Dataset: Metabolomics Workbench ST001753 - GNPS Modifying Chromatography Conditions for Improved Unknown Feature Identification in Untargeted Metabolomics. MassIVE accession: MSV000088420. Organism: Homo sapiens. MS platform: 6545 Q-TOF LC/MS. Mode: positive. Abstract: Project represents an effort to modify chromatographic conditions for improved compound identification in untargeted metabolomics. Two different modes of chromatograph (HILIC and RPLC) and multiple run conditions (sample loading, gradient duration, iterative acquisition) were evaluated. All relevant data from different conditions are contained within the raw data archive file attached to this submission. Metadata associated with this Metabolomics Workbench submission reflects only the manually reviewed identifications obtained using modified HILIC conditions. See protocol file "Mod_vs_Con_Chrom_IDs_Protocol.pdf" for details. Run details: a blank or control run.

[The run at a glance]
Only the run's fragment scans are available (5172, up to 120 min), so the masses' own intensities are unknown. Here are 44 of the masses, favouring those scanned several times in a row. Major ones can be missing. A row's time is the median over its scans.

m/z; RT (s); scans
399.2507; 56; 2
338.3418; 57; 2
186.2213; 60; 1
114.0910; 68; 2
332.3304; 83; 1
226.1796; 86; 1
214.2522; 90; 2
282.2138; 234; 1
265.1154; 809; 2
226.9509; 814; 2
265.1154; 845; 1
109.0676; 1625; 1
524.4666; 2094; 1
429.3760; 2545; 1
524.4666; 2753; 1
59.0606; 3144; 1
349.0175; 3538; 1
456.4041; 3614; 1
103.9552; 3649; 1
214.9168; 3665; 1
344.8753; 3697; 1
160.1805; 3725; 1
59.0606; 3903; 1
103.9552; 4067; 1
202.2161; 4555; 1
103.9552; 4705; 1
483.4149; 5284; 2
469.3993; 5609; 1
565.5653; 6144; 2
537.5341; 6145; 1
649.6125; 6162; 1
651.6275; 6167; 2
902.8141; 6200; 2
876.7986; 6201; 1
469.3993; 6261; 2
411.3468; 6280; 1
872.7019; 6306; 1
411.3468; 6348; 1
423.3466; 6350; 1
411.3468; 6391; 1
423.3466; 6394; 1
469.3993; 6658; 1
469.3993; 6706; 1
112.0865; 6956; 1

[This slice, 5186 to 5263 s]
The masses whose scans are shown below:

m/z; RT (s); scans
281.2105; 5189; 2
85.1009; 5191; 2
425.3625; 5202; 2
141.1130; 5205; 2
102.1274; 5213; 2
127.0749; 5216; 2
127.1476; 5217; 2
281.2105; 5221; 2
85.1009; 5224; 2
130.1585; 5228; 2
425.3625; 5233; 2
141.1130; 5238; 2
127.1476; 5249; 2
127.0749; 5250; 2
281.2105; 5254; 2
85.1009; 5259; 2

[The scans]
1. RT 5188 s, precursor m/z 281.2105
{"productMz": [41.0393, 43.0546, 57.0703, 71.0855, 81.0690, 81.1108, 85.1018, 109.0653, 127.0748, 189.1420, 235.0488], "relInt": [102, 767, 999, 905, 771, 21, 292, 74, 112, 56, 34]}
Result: The ion is C17H29O3+. Estimated probability 0.99.
Annotated peaks: 127.0748 C7H11O2+; 109.0653 C7H9O+; 85.1018 C6H13+; 81.0690 C6H9+; 71.0855 C5H11+; 57.0703 C4H9+; 43.0546 C3H7+; 41.0393 C3H5+

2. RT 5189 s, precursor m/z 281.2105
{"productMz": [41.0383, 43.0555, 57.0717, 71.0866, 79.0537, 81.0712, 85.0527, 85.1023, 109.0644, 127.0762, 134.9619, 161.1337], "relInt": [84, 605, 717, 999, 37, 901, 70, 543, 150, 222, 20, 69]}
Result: Low-mass fragments fit 127.0762 C7H11O2+, 85.1023 C6H13+, 71.0866 C5H11+, 41.0383 C3H5+.

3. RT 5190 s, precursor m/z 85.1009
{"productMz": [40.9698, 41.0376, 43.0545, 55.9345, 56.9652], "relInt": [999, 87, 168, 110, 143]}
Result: The ion is C6H13+. Much of the strong signal is not assigned to this ion.

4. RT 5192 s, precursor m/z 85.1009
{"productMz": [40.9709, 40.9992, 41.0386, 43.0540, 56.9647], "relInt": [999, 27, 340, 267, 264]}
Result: The ion is C6H13+. Much of the strong signal is not assigned to this ion.

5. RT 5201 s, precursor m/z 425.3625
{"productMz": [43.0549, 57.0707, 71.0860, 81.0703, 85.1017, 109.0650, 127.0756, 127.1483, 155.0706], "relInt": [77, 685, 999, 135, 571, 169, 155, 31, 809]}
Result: C26H48O4, seen as [M+H]+. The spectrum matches DINCH, CC(C)CCCCCCOC(=O)C1CCCCC1C(=O)OCCCCCCC(C)C (MSI level 2). Isomers are not excluded.
Annotated peaks: 155.0706 C8H11O3+; 127.1483 C9H19+ (*CCCCCCC(C)C); 127.0756 C7H11O2+; 109.0650 C7H9O+; 85.1017 C6H13+ (*CCCC(C)C); 81.0703 C6H9+; 71.0860 C5H11+ (*CCC(C)C); 57.0707 C4H9+ (*CC(C)C)

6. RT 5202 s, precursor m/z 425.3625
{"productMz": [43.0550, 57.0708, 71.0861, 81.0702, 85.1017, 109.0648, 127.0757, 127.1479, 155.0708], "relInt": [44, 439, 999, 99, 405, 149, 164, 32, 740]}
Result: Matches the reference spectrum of DINCH. Formula C26H48O4, ion [M+H]+, structure O=C(OCCCCCCC(C)C)C1CCCCC1C(=O)OCCCCCCC(C)C. Isomers are not excluded.
Annotated peaks: 155.0708 C8H11O3+; 127.1479 C9H19+ (*CCCCCCC(C)C); 127.0757 C7H11O2+; 109.0648 C7H9O+; 85.1017 C6H13+ (*CCCC(C)C); 81.0702 C6H9+; 71.0861 C5H11+ (*CCC(C)C); 57.0708 C4H9+ (*CC(C)C)

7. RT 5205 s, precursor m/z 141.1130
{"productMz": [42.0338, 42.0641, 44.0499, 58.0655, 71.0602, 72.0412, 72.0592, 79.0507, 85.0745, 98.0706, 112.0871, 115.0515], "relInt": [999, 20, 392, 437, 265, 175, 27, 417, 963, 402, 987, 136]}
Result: Neutral formula C6H12N4 ([M+H]+); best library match Methenamine, SMILES C1N2CN3CN1CN(C2)C3. Stereochemistry is not determined. Belongs to Triazinanes.
Annotated peaks: 112.0871 C5H10N3+; 98.0706 C4H8N3+; 71.0602 C3H7N2+; 58.0655 C3H8N+; 44.0499 C2H6N+; 42.0338 C2H4N+

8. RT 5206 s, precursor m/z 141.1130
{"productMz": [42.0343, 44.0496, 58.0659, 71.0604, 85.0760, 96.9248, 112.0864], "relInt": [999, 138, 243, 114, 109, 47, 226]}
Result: Neutral formula C6H12N4 ([M+H]+); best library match Methenamine, SMILES C1N2CN3CN1CN(C2)C3. Isomers are not excluded. Belongs to Organoheterocyclic compounds / Triazinanes.
Annotated peaks: 112.0864 C5H10N3+; 85.0760 C4H9N2+; 71.0604 C3H7N2+; 58.0659 C3H8N+; 44.0496 C2H6N+; 42.0343 C2H4N+

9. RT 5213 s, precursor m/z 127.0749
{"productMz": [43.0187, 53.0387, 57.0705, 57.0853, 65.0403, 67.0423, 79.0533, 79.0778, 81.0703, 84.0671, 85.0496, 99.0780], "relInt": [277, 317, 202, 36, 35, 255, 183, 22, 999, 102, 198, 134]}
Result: C7H11O2+; most likely C7H10O2 as [M+H]+. No structure assigned. Estimated probability 0.99.
Annotated peaks: 81.0703 C6H9+; 79.0533 C6H7+; 57.0705 C4H9+; 53.0387 C4H5+; 43.0187 C2H3O+

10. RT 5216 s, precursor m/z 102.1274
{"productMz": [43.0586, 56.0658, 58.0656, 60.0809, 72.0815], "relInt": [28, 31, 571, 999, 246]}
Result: The ion is C6H16N+. Estimated probability 1.00. Class: Organonitrogen compounds.
Annotated peaks: 72.0815 C4H10N+; 60.0809 C3H10N+; 58.0656 C3H8N+

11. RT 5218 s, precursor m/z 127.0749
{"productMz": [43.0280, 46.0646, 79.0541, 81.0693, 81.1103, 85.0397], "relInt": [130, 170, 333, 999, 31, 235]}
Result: C7H11O2+; most likely C7H10O2 as [M+H]+. No structure assigned. Estimated probability 0.83.
Annotated peaks: 81.0693 C6H9+; 79.0541 C6H7+

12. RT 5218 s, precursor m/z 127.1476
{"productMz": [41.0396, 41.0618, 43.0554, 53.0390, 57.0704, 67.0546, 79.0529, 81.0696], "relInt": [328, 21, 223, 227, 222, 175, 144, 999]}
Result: The ion is C9H19+.

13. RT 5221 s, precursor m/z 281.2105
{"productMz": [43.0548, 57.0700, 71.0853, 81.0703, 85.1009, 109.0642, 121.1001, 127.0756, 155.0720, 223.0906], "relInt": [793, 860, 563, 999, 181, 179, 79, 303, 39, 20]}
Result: The ion is C17H29O3+. Estimated probability 0.99.
Annotated peaks: 127.0756 C7H11O2+; 109.0642 C7H9O+; 85.1009 C6H13+; 81.0703 C6H9+; 71.0853 C5H11+; 57.0700 C4H9+; 43.0548 C3H7+

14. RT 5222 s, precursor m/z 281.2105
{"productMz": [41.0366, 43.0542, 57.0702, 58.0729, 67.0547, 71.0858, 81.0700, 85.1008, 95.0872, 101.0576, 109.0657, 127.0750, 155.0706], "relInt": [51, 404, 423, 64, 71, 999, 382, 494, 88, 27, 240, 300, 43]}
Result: The ion is C17H29O3+. Estimated probability 0.99.
Annotated peaks: 155.0706 C8H11O3+; 127.0750 C7H11O2+; 109.0657 C7H9O+; 85.1008 C6H13+; 81.0700 C6H9+; 71.0858 C5H11+; 67.0547 C5H7+; 57.0702 C4H9+; 43.0542 C3H7+

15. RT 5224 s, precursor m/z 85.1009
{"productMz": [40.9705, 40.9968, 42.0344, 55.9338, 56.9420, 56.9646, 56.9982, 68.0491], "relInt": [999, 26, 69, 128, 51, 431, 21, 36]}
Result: The ion is C6H13+. Another ion of the same compound would help confirm this. Much of the strong signal is not assigned to this ion.

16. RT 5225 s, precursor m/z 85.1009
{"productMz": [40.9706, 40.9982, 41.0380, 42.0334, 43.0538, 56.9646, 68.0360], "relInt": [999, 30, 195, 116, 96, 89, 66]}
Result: The ion is C6H13+. Much of the strong signal is not assigned to this ion.

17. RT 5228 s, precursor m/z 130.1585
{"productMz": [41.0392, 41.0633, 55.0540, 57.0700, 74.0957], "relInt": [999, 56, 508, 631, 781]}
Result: The ion is C8H20N+. Estimated probability 1.00. Class: Organonitrogen compounds.
Annotated peaks: 74.0957 C4H12N+; 57.0700 C4H9+; 55.0540 C4H7+; 41.0392 C3H5+

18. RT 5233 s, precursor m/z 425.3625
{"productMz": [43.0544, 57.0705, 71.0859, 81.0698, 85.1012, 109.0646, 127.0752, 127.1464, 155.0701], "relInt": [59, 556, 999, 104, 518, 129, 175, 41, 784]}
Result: DINCH, C26H48O4, [M+H]+, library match (level 2). SMILES O(CCCCCCC(C)C)C(=O)C1CCCCC1C(=O)OCCCCCCC(C)C.
Annotated peaks: 155.0701 C8H11O3+; 127.0752 C7H11O2+; 109.0646 C7H9O+; 85.1012 C6H13+ (*CCCC(C)C); 81.0698 C6H9+; 71.0859 C5H11+ (*CCC(C)C); 57.0705 C4H9+ (*CC(C)C)

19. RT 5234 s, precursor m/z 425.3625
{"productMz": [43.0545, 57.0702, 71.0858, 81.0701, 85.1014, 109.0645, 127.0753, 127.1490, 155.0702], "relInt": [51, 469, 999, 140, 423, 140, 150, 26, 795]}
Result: [M+H]+ of DINCH (C26H48O4); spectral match. CC(C)CCCCCCOC(=O)C1CCCCC1C(=O)OCCCCCCC(C)C Isomers are not excluded.
Annotated peaks: 155.0702 C8H11O3+; 127.1490 C9H19+ (*CCCCCCC(C)C); 127.0753 C7H11O2+; 109.0645 C7H9O+; 85.1014 C6H13+ (*CCCC(C)C); 81.0701 C6H9+; 71.0858 C5H11+ (*CCC(C)C); 57.0702 C4H9+ (*CC(C)C)

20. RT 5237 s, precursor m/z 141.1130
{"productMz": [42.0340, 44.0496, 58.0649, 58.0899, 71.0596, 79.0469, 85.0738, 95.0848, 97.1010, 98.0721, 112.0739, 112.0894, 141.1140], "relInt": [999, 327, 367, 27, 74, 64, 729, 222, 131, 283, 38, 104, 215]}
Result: Putatively Methenamine (C6H12N4, [M+H]+): N12CN3CN(C1)CN(C2)C3. Compound class: Triazinanes.
Annotated peaks: 141.1140 C6H13N4+ precursor; 98.0721 C4H8N3+; 71.0596 C3H7N2+; 58.0649 C3H8N+; 44.0496 C2H6N+; 42.0340 C2H4N+

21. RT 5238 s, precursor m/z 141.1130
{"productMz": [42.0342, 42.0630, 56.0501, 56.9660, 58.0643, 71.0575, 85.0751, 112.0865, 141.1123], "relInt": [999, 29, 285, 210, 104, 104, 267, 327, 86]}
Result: C6H12N4, [M+H]+: Methenamine or an isomer (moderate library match). C1N2CN3CN1CN(C2)C3.
Annotated peaks: 141.1123 C6H13N4+ precursor; 112.0865 C5H10N3+; 85.0751 C4H9N2+; 58.0643 C3H8N+; 42.0342 C2H4N+

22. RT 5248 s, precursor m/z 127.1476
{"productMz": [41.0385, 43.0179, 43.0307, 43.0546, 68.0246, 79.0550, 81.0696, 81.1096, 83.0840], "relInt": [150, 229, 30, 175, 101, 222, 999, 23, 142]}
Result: Tentative composition C9H19+. The call may need more than this one scan. Much of the strong signal is not assigned to this ion.

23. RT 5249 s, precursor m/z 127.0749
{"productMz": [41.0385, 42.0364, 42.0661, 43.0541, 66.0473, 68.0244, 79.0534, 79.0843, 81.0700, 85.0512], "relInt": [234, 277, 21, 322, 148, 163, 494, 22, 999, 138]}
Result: C7H11O2+; most likely C7H10O2 as [M+H]+. No structure assigned. Estimated probability 0.87.
Annotated peaks: 81.0700 C6H9+; 79.0534 C6H7+; 43.0541 C3H7+; 41.0385 C3H5+

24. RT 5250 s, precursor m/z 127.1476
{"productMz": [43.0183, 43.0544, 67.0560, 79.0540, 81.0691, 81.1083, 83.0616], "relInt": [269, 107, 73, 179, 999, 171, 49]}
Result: Tentative composition C9H19+. The call may need more than this one scan. Much of the strong signal is not assigned to this ion.

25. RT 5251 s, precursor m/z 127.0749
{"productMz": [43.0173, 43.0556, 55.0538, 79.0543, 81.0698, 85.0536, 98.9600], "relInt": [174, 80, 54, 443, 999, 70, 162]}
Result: C7H11O2+; most likely C7H10O2 as [M+H]+. No structure assigned. Estimated probability 0.89.
Annotated peaks: 81.0698 C6H9+; 79.0543 C6H7+; 55.0538 C4H7+; 43.0173 C2H3O+

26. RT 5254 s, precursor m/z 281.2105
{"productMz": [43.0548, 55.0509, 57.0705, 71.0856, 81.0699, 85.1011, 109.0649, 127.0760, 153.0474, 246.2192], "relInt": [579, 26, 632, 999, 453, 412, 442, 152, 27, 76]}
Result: The ion is C17H29O3+. Estimated probability 0.99.
Annotated peaks: 127.0760 C7H11O2+; 109.0649 C7H9O+; 85.1011 C6H13+; 81.0699 C6H9+; 71.0856 C5H11+; 57.0705 C4H9+; 43.0548 C3H7+

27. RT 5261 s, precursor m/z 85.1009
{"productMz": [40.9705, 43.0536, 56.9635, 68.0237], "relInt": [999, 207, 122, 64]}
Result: The ion is C6H13+. Much of the strong signal is not assigned to this ion.

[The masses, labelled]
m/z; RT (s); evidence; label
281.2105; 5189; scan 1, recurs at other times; C17H29O3+ (perhaps background, or a peak's tail)
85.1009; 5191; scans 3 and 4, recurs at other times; probably C6H13+ (the spectrum may be mixed) (perhaps background, or a peak's tail)
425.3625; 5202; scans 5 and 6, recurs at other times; putatively DINCH, C26H48O4 [M+H]+, usually a lab contaminant (perhaps background, or a peak's tail)
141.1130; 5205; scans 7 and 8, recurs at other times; putatively Methenamine, C6H12N4 [M+H]+, usually a lab contaminant (perhaps background, or a peak's tail)
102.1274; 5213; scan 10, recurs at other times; C6H16N+ (perhaps background, or a peak's tail)
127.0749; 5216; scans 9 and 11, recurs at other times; probably C7H10O2 [M+H]+ (perhaps background, or a peak's tail)
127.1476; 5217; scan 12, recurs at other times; probably C9H19+ (perhaps background, or a peak's tail)
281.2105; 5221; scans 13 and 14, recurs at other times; C17H29O3+ (perhaps background, or a peak's tail)
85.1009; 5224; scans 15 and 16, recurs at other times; probably C6H13+ (the spectrum may be mixed) (perhaps background, or a peak's tail)
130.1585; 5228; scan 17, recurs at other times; C8H20N+ (perhaps background, or a peak's tail)
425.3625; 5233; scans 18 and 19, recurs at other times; putatively DINCH, C26H48O4 [M+H]+, usually a lab contaminant (perhaps background, or a peak's tail)
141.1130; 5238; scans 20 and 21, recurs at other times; putatively Methenamine, C6H12N4 [M+H]+, usually a lab contaminant (perhaps background, or a peak's tail)
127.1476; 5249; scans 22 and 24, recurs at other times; tentatively C9H19+ (the spectrum may be mixed) (perhaps background, or a peak's tail)
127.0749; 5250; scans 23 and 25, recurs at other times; probably C7H10O2 [M+H]+ (perhaps background, or a peak's tail)
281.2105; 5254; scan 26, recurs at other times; C17H29O3+ (perhaps background, or a peak's tail)
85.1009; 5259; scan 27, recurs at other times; probably C6H13+ (the spectrum may be mixed) (perhaps background, or a peak's tail)